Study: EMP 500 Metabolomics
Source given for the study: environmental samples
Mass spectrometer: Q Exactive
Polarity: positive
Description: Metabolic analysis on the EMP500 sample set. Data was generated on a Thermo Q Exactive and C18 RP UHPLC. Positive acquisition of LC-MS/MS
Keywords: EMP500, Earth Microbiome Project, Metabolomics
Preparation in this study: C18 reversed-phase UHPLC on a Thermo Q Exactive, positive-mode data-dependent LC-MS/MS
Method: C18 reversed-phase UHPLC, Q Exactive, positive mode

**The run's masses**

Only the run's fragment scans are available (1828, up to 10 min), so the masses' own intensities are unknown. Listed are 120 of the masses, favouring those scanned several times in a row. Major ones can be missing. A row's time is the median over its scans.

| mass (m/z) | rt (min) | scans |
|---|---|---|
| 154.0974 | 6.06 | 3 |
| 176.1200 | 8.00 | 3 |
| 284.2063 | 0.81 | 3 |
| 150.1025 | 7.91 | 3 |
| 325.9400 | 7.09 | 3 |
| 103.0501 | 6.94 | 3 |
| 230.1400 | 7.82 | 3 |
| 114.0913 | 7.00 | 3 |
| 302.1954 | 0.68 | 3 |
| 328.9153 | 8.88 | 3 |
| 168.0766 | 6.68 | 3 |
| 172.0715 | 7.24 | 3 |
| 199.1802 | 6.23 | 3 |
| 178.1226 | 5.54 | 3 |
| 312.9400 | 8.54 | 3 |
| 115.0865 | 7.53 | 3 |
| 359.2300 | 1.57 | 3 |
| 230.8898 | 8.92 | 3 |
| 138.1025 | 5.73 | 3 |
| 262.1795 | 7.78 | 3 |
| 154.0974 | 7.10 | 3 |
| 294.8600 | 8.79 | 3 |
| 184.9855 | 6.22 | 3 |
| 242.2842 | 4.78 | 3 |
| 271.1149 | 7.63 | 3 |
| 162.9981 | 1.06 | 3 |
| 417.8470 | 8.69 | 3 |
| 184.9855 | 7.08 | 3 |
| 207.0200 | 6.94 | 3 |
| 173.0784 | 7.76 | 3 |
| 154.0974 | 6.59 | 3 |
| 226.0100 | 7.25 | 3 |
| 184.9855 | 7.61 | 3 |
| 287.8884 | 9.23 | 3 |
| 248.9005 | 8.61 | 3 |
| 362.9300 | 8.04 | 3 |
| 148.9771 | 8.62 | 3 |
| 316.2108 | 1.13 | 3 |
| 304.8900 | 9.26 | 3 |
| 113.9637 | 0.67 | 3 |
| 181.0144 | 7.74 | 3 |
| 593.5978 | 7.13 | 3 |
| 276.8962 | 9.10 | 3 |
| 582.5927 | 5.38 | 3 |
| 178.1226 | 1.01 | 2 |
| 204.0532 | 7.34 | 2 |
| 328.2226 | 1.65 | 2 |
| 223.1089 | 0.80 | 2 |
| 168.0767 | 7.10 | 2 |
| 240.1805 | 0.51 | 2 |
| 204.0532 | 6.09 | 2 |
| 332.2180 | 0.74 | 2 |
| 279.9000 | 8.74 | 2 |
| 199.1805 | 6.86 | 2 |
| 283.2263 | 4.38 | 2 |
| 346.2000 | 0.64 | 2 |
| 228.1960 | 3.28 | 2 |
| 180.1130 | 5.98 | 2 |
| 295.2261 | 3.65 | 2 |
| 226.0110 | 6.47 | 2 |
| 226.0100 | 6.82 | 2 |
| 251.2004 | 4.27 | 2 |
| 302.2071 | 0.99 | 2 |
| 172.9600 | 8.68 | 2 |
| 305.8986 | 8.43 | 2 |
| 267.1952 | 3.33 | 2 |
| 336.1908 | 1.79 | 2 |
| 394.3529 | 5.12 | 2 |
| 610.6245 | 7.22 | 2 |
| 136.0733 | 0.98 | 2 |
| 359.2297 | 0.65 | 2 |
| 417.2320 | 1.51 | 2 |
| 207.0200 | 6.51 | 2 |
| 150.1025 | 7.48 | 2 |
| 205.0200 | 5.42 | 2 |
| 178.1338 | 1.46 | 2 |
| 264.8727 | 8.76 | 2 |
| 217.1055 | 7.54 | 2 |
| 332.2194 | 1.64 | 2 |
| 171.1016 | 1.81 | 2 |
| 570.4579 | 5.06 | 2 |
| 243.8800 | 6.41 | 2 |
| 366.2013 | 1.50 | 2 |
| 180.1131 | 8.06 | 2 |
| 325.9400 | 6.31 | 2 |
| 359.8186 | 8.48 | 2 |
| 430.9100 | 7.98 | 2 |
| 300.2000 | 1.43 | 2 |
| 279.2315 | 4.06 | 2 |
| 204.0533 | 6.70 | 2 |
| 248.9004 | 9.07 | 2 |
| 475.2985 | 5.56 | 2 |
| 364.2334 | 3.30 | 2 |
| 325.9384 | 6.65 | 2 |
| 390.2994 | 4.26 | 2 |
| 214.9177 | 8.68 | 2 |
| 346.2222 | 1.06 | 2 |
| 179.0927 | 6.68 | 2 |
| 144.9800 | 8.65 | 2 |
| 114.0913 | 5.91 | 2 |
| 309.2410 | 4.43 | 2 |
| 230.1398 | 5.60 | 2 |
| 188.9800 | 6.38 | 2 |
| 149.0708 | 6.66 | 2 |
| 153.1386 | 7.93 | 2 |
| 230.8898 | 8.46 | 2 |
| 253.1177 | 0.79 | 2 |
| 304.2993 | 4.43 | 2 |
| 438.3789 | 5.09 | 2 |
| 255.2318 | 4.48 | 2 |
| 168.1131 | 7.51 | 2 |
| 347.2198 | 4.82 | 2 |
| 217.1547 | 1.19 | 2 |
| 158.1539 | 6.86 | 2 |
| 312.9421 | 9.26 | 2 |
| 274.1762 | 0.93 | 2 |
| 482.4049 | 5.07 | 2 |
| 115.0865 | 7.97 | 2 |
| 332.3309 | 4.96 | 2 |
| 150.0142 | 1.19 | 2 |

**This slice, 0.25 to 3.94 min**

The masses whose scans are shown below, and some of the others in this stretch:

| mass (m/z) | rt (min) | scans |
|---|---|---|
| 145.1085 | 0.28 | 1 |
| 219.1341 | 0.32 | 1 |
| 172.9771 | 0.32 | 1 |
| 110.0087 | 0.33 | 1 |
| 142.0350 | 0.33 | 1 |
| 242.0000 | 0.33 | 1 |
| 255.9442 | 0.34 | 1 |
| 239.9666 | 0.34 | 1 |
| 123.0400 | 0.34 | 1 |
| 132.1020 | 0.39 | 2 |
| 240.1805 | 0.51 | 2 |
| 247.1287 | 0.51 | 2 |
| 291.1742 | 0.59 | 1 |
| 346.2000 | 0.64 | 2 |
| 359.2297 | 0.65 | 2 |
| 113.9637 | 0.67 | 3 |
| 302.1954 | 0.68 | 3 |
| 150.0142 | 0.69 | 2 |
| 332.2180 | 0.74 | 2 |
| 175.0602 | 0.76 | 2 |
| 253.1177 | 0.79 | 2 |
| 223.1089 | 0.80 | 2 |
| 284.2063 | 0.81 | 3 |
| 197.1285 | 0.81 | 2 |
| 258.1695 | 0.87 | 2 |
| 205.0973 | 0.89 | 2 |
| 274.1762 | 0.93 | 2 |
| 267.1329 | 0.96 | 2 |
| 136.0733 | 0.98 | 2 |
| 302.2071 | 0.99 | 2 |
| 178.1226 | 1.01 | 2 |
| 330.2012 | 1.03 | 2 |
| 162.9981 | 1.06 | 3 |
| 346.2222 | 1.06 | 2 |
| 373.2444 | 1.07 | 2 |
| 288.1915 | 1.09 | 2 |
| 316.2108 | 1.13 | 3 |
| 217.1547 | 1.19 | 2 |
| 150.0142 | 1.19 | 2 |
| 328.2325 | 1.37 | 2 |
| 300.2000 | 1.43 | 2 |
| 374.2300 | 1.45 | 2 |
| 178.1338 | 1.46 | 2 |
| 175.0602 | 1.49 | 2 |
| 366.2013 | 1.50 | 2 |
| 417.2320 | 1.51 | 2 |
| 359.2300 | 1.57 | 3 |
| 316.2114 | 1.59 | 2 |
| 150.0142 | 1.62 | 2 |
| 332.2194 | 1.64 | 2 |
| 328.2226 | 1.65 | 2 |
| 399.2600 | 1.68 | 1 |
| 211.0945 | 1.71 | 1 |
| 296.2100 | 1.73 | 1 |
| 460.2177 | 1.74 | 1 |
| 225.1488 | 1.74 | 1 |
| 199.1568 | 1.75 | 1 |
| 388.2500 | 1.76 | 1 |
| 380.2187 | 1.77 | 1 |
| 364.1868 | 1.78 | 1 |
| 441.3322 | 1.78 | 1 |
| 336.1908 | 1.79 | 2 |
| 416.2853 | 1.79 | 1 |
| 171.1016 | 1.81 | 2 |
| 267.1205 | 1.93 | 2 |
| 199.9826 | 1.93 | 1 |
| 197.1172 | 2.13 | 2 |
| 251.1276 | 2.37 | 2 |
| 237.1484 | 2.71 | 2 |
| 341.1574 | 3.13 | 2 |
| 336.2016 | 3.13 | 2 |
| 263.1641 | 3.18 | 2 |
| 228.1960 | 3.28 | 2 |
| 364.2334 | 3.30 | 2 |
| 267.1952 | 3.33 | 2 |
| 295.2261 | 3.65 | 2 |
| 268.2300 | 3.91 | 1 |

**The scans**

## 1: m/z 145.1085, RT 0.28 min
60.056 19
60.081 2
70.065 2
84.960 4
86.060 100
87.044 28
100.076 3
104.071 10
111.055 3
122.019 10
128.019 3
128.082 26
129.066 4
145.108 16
[M+H]+ of C5H12N4O, probably 4-guanidinobutanamide, NC(=O)CCCN=C(N)N.
Assigned peaks:
86.060 C4H8NO+
128.082 C5H10N3O+
145.108 precursor
Candidates for C5H12N4O [M+H]+, with the chance of each:
4-guanidinobutanamide, NC(=O)CCCN=C(N)N, p=78%
other, p=22%

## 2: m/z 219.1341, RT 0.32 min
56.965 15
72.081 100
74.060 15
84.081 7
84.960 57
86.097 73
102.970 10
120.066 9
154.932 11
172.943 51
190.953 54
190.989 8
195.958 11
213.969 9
Ion C9H19N2O4+, likely [M+H]+ of C9H18N2O4; structure open.

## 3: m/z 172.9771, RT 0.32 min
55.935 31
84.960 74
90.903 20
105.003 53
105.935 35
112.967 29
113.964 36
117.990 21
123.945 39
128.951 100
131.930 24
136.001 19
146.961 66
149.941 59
Reads as inorganic or metal-containing ion.

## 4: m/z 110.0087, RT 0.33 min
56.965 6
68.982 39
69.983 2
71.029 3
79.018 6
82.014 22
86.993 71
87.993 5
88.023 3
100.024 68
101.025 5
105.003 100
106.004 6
Likely magnesium adduct ion: MgC3H4NO2+.

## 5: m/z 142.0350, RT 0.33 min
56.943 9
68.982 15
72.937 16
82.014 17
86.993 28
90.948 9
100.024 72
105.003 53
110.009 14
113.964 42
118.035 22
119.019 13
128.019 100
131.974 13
Neutral losses: CH4O to 110.009, C2H2O to 100.024, C2H4O2 to 82.014. No formula scored well. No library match.

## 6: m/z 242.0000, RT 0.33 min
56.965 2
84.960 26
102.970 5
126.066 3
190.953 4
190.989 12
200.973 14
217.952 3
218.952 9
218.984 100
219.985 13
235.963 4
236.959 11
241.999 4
Reads as inorganic or metal-containing ion.

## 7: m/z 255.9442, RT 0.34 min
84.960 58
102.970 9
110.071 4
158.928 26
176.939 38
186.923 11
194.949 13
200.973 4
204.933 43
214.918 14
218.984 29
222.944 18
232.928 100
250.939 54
Reads as inorganic or metal-containing ion.

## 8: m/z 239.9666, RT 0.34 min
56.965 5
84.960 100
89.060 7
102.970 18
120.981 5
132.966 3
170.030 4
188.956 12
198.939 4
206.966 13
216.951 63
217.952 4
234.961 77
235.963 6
Reads as inorganic or metal-containing ion.

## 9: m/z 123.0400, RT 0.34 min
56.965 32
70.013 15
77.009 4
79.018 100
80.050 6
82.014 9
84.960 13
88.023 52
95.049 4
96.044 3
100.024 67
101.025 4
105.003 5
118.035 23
Likely magnesium adduct ion: MgC4H7N2O+. This scan alone may not settle the call.

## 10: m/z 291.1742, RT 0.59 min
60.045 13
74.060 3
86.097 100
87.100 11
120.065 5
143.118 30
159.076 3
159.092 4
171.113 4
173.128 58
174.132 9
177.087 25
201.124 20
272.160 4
Ion C12H24N3O5+, likely [M+H]+ of C12H23N3O5; structure open. The selected precursor is its M+1 isotope peak.

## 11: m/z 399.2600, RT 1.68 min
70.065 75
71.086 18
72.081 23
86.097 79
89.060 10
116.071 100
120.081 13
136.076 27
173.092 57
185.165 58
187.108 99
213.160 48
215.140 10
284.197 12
Ion C19H35N4O5+, likely [M+H]+ of C19H34N4O5; structure open. Likely class: Polypeptides.
Assigned peaks:
70.065 C4H8N+
71.086 C5H11+
72.081 C4H10N+
86.097 C5H12N+
116.071 C5H10NO2+
120.081 C8H10N+
136.076 C8H10NO+
173.092 C7H13N2O3+
185.165 C10H21N2O+
187.108 C8H15N2O3+
213.160 C11H21N2O2+
215.140 C10H19N2O3+
284.197 C14H26N3O3+
Candidates for C19H34N4O5 [M+H]+, with the chance of each:
CCC(C)C(N)C(=O)NC(C(=O)NC(C)C(=O)N1CCCC1C(=O)O)C(C)C (in silico), p=6%
CC(C)CC(N)C(=O)NC(C(=O)NC(C)C(=O)N1CCCC1C(=O)O)C(C)C (in silico), p=6%
other, p=88%

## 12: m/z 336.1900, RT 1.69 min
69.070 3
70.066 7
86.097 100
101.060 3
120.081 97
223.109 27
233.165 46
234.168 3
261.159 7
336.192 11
Tentatively Leu-Phe-Gly, CC(C)CC(N)C(=O)NC(Cc1ccccc1)C(=O)NCC(=O)O or a related isomer (C17H25N3O4, [M+H]+). Likely class: Polypeptides.
Assigned peaks:
70.066 C4H8N+
86.097 C5H12N+
120.081 C8H10N+
223.109 C11H15N2O3+
233.165 C14H21N2O+
261.159 C15H21N2O2+
336.192 precursor
Candidates for C17H25N3O4 [M+H]+, with the chance of each:
Leu-Phe-Gly, CC(C)CC(N)C(=O)NC(Cc1ccccc1)C(=O)NCC(=O)O, p=38%
Ile-Phe-Gly, CCC(C)C(N)C(=O)NC(Cc1ccccc1)C(=O)NCC(=O)O, p=7%
other, p=55%

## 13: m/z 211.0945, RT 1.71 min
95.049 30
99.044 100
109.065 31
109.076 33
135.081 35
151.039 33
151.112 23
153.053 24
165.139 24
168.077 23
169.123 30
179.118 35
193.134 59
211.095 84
Ion formula probably C9H16NaO4+. This scan alone may not settle the call.

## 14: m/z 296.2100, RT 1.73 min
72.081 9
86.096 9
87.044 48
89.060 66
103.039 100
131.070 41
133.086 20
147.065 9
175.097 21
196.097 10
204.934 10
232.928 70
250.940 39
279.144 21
Fragments with one fitting formula: 89.060 C4H9O2+, 87.044 C4H7O2+, 86.096 C5H12N+, 72.081 C4H10N+. Commonly read as 89.060 (polyethylene glycol unit), though other structures fit. No formula scored well. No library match.

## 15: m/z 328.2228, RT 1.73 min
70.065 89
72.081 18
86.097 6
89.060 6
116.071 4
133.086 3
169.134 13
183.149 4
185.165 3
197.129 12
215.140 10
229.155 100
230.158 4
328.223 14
Tentatively Diprotin B, CC(C)CC(NC(=O)C1CCCN1C(=O)C(N)C(C)C)C(=O)O or a related isomer (C16H29N3O4, [M+H]+). Likely class: Carboxylic acids and derivatives.
Assigned peaks:
70.065 C4H8N+
72.081 C4H10N+
86.097 C5H12N+
116.071 C5H10NO2+
169.134 C9H17N2O+
183.149 C10H19N2O+
197.129 C10H17N2O2+
215.140 C10H19N2O3+
229.155 C11H21N2O3+
328.223 precursor
Candidates for C16H29N3O4 [M+H]+, with the chance of each:
Diprotin B, CC(C)CC(NC(=O)C1CCCN1C(=O)C(N)C(C)C)C(=O)O, p=30%
CCC(C)C(NC(=O)C1CCCN1C(=O)C(N)C(C)C)C(=O)O, p=11%
other, p=59%

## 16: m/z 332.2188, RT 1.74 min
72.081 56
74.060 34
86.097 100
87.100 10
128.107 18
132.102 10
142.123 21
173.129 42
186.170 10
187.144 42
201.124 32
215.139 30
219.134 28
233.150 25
Ion C15H30N3O5+, likely [M+H]+ of C15H29N3O5; structure open. Likely class: Polypeptides.
Assigned peaks:
72.081 C4H10N+
74.060 C3H8NO+
86.097 C5H12N+
128.107 C7H14NO+
132.102 C6H14NO2+
142.123 C8H16NO+
173.129 C8H17N2O2+
187.144 C9H19N2O2+
201.124 C9H17N2O3+
215.139 C10H19N2O3+
219.134 C9H19N2O4+
233.150 C10H21N2O4+
Candidates for C15H29N3O5 [M+H]+, with the chance of each:
Leu-Thr-Val, CC(C)CC(N)C(=O)NC(C(=O)NC(C(=O)O)C(C)C)C(C)O, p=7%
Val-Thr-Leu, CC(C)CC(NC(=O)C(NC(=O)C(N)C(C)C)C(C)O)C(=O)O, p=7%
other, p=86%

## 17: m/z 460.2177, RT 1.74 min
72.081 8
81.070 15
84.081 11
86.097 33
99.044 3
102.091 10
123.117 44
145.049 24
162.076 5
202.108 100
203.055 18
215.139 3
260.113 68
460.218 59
Ion formula probably C21H34NO10+.
Assigned peaks:
72.081 C4H10N+
81.070 C6H9+
84.081 C5H10N+
86.097 C5H12N+
102.091 C5H12NO+
123.117 C9H15+
145.049 C6H9O4+
162.076 C6H12NO4+
202.108 C9H16NO4+
203.055 C8H11O6+
260.113 C11H18NO6+
460.218 precursor
Candidates for C21H33NO10 [M+H]+, with the chance of each:
CC1(C)CC(OC(=O)CCC(=O)O)CC(C)(C)N1CCOC(=O)CCC(=O)OCC(=O)O (in silico), p=11%
other, p=89%

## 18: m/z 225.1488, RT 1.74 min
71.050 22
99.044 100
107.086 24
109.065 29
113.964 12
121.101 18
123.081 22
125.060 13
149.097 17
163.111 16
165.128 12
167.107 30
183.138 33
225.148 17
Ion C13H21O3+, likely [M+H]+ of C13H20O3; structure open.
Assigned peaks:
71.050 C4H7O+
99.044 C5H7O2+
107.086 C8H11+
109.065 C7H9O+
121.101 C9H13+
123.081 C8H11O+
125.060 C7H9O2+
149.097 C10H13O+
163.111 C11H15O+
165.128 C11H17O+
167.107 C10H15O2+
183.138 C11H19O2+
225.148 precursor

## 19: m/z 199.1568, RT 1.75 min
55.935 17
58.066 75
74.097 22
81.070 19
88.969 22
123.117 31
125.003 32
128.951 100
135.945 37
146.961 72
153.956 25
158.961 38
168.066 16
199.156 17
Fragments with one fitting formula: 123.117 C9H15+, 74.097 C4H12N+, 58.066 C3H8N+. No formula scored well. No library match.

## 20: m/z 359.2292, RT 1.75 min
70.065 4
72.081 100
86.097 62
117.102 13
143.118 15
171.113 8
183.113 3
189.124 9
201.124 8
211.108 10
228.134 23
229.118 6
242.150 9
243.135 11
Tentatively Leu-Gln-Val, CC(C)CC(N)C(=O)NC(CCC(N)=O)C(=O)NC(C(=O)O)C(C)C or a related isomer (C16H30N4O5, [M+H]+).
Assigned peaks:
72.081 C4H10N+
86.097 C5H12N+
117.102 C5H13N2O+
143.118 C7H15N2O+
171.113 C8H15N2O2+
189.124 C8H17N2O3+
201.124 C9H17N2O3+
211.108 C10H15N2O3+
228.134 C10H18N3O3+
229.118 C10H17N2O4+
242.150 C11H20N3O3+
243.135 C11H19N2O4+
Candidates for C16H30N4O5 [M+H]+, with the chance of each:
Leu-Gln-Val, CC(C)CC(N)C(=O)NC(CCC(N)=O)C(=O)NC(C(=O)O)C(C)C, p=7%
Val-Gln-Ile, CCC(C)C(NC(=O)C(CCC(N)=O)NC(=O)C(N)C(C)C)C(=O)O, p=5%
Val-Gln-Leu, CC(C)CC(NC(=O)C(CCC(N)=O)NC(=O)C(N)C(C)C)C(=O)O, p=4%
other, p=84%

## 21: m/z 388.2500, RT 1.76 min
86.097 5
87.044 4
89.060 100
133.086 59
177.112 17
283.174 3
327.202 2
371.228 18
Fragments with one fitting formula: 133.086 C6H13O3+, 89.060 C4H9O2+. Commonly read as 133.086 (polyethylene glycol unit), 89.060 (polyethylene glycol unit), though other structures fit. Formula candidates: C20H38NO4S+ 0.15. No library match.

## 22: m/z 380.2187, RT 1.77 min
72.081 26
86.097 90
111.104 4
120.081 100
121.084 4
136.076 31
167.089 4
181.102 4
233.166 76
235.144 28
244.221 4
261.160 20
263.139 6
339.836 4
Ion C19H30N3O5+, likely [M+H]+ of C19H29N3O5; structure open. Likely class: Polypeptides.
Assigned peaks:
72.081 C4H10N+
86.097 C5H12N+
120.081 C8H10N+
136.076 C8H10NO+
233.166 C14H21N2O+
235.144 C13H19N2O2+
261.160 C15H21N2O2+
263.139 C14H19N2O3+
Candidates for C19H29N3O5 [M+H]+, with the chance of each:
Ile-Phe-Thr, CCC(C)C(N)C(=O)NC(Cc1ccccc1)C(=O)NC(C(=O)O)C(C)O, p=22%
Leu-Phe-Thr, CC(C)CC(N)C(=O)NC(Cc1ccccc1)C(=O)NC(C(=O)O)C(C)O, p=19%
other, p=59%

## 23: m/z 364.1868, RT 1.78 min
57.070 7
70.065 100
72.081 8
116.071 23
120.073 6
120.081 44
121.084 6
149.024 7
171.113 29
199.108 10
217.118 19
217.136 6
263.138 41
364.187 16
Likely Thr-Pro-Phe, CC(O)C(N)C(=O)N1CCCC1C(=O)NC(Cc1ccccc1)C(=O)O or a close isomer (C18H25N3O5, [M+H]+). Likely class: Polypeptides.
Assigned peaks:
57.070 C4H9+
70.065 C4H8N+
72.081 C4H10N+
116.071 C5H10NO2+
120.081 C8H10N+
149.024 C8H5O3+
171.113 C8H15N2O2+
199.108 C9H15N2O3+
217.118 C9H17N2O4+
263.138 C14H19N2O3+
364.187 precursor

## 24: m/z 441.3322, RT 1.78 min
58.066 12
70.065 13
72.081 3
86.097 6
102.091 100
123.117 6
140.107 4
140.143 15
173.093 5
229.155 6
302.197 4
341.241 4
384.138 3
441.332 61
Ion C24H45N2O5+, likely [M+H]+ of C24H44N2O5; structure open.
Assigned peaks:
58.066 C3H8N+
70.065 C4H8N+
86.097 C5H12N+
102.091 C5H12NO+
123.117 C9H15+
140.107 C8H14NO+
140.143 C9H18N+
173.093 C7H13N2O3+
229.155 C11H21N2O3+
441.332 precursor

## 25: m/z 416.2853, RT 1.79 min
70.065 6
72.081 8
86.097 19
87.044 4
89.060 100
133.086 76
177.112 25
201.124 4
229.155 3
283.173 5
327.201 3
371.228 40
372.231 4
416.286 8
Ion C18H42NO9+, likely [M+NH4]+ of C18H38O9; structure open. Likely class: Organooxygen compounds.
Assigned peaks:
89.060 C4H9O2+
133.086 C6H13O3+
177.112 C8H17O4+
371.228 C16H35O9+
416.286 precursor
Candidates for C18H38O9 [M+NH4]+, with the chance of each:
3,6,9,12,15,18,21,24-octaoxahexacosan-1-ol, CCOCCOCCOCCOCCOCCOCCOCCOCCO, p=41%
other, p=59%

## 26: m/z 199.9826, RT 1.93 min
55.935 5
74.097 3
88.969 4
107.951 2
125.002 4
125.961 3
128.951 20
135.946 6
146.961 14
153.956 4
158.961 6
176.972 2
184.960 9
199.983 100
Reads as inorganic or metal-containing ion.

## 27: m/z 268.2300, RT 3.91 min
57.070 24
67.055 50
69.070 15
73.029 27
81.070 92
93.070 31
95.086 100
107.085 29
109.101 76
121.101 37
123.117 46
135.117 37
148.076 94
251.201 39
Fragments with one fitting formula: 67.055 C5H7+, 57.070 C4H9+. No formula scored well. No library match.

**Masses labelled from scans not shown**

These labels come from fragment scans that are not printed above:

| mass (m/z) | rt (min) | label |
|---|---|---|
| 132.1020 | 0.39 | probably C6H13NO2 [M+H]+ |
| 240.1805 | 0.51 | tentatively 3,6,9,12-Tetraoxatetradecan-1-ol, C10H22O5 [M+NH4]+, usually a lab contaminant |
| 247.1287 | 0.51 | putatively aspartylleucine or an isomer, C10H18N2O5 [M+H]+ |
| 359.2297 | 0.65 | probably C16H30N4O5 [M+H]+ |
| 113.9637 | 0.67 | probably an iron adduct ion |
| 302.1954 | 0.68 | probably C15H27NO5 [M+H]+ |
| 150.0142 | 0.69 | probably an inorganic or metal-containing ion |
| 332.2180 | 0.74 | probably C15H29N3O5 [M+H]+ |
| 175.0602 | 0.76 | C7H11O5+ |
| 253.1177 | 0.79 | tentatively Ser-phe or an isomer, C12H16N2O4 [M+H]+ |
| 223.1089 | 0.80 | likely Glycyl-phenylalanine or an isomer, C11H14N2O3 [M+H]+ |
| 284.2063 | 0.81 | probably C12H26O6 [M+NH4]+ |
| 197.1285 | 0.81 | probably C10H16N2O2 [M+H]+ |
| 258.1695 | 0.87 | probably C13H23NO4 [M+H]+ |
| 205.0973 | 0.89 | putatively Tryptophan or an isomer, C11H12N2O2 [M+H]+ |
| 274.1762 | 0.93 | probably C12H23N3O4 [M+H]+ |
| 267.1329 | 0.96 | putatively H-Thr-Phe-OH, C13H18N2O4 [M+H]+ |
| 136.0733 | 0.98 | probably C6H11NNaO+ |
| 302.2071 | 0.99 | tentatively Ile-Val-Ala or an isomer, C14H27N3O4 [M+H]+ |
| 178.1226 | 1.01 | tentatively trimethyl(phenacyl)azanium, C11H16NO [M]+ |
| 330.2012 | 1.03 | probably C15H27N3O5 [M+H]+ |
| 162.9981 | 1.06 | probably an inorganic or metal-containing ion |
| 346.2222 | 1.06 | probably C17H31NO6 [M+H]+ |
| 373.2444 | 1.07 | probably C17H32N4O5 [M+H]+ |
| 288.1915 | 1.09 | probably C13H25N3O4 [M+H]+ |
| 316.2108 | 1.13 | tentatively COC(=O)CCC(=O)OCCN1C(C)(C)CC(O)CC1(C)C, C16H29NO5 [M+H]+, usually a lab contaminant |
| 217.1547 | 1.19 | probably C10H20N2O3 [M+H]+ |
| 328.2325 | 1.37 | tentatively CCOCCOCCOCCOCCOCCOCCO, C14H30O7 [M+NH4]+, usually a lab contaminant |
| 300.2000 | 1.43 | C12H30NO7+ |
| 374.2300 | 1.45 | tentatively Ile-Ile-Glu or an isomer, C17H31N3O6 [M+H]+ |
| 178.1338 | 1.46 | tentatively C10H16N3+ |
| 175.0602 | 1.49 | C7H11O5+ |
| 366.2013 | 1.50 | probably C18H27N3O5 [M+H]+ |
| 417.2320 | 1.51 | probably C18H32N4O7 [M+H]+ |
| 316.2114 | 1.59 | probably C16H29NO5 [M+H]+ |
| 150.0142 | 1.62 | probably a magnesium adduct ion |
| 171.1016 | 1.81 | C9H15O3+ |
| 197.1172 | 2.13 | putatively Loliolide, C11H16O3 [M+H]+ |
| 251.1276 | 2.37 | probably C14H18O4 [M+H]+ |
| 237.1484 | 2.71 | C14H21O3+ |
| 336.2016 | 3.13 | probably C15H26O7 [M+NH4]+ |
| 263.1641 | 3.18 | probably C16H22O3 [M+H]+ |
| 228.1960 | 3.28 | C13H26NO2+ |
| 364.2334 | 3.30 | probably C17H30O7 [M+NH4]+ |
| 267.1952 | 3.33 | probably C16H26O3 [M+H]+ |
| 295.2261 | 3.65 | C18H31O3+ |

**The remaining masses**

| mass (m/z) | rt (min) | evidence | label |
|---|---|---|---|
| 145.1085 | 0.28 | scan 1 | likely 4-guanidinobutanamide, C5H12N4O [M+H]+ |
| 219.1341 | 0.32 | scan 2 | probably C9H18N2O4 [M+H]+ |
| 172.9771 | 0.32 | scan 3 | probably an inorganic or metal-containing ion |
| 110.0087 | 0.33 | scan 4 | probably a magnesium adduct ion |
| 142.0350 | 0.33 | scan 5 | unknown |
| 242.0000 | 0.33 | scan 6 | probably an inorganic or metal-containing ion |
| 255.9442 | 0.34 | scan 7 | probably an inorganic or metal-containing ion |
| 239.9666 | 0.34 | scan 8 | probably an inorganic or metal-containing ion |
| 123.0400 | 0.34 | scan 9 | probably a magnesium adduct ion |
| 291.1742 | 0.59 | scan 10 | perhaps an isotope peak of C12H24N3O5+ |
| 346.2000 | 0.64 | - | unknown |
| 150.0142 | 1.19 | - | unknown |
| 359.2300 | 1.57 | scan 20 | tentatively Leu-Gln-Val or an isomer, C16H30N4O5 [M+H]+ |
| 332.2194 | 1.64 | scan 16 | probably C15H29N3O5 [M+H]+ |
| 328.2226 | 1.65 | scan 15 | tentatively Diprotin B or an isomer, C16H29N3O4 [M+H]+ |
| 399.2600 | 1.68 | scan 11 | probably C19H34N4O5 [M+H]+ |
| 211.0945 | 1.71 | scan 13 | tentatively C9H16NaO4+ |
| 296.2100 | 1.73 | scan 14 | unknown |
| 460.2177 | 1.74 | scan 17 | tentatively C21H34NO10+ |
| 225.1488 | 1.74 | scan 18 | probably C13H20O3 [M+H]+ |
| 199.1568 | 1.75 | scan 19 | unknown |
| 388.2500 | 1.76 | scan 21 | unknown |
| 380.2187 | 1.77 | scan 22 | probably C19H29N3O5 [M+H]+ |
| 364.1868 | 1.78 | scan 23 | likely Thr-Pro-Phe or an isomer, C18H25N3O5 [M+H]+ |
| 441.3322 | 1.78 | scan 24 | probably C24H44N2O5 [M+H]+ |
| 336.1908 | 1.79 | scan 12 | tentatively Leu-Phe-Gly or an isomer, C17H25N3O4 [M+H]+ |
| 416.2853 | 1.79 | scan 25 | probably C18H38O9 [M+NH4]+, in a PEG-type series, so probably a contaminant |
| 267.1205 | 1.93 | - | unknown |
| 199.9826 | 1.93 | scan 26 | probably an inorganic or metal-containing ion |
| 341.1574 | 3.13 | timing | probably [M+Na]+ of the molecule that gives 336.2016 (C15H26O7) |
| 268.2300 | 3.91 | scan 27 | unknown |

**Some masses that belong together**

- At 3.13 min, 2 masses probably come from one molecule, C15H26O7: 336.2016 [M+NH4]+ and 341.1574 [M+Na]+.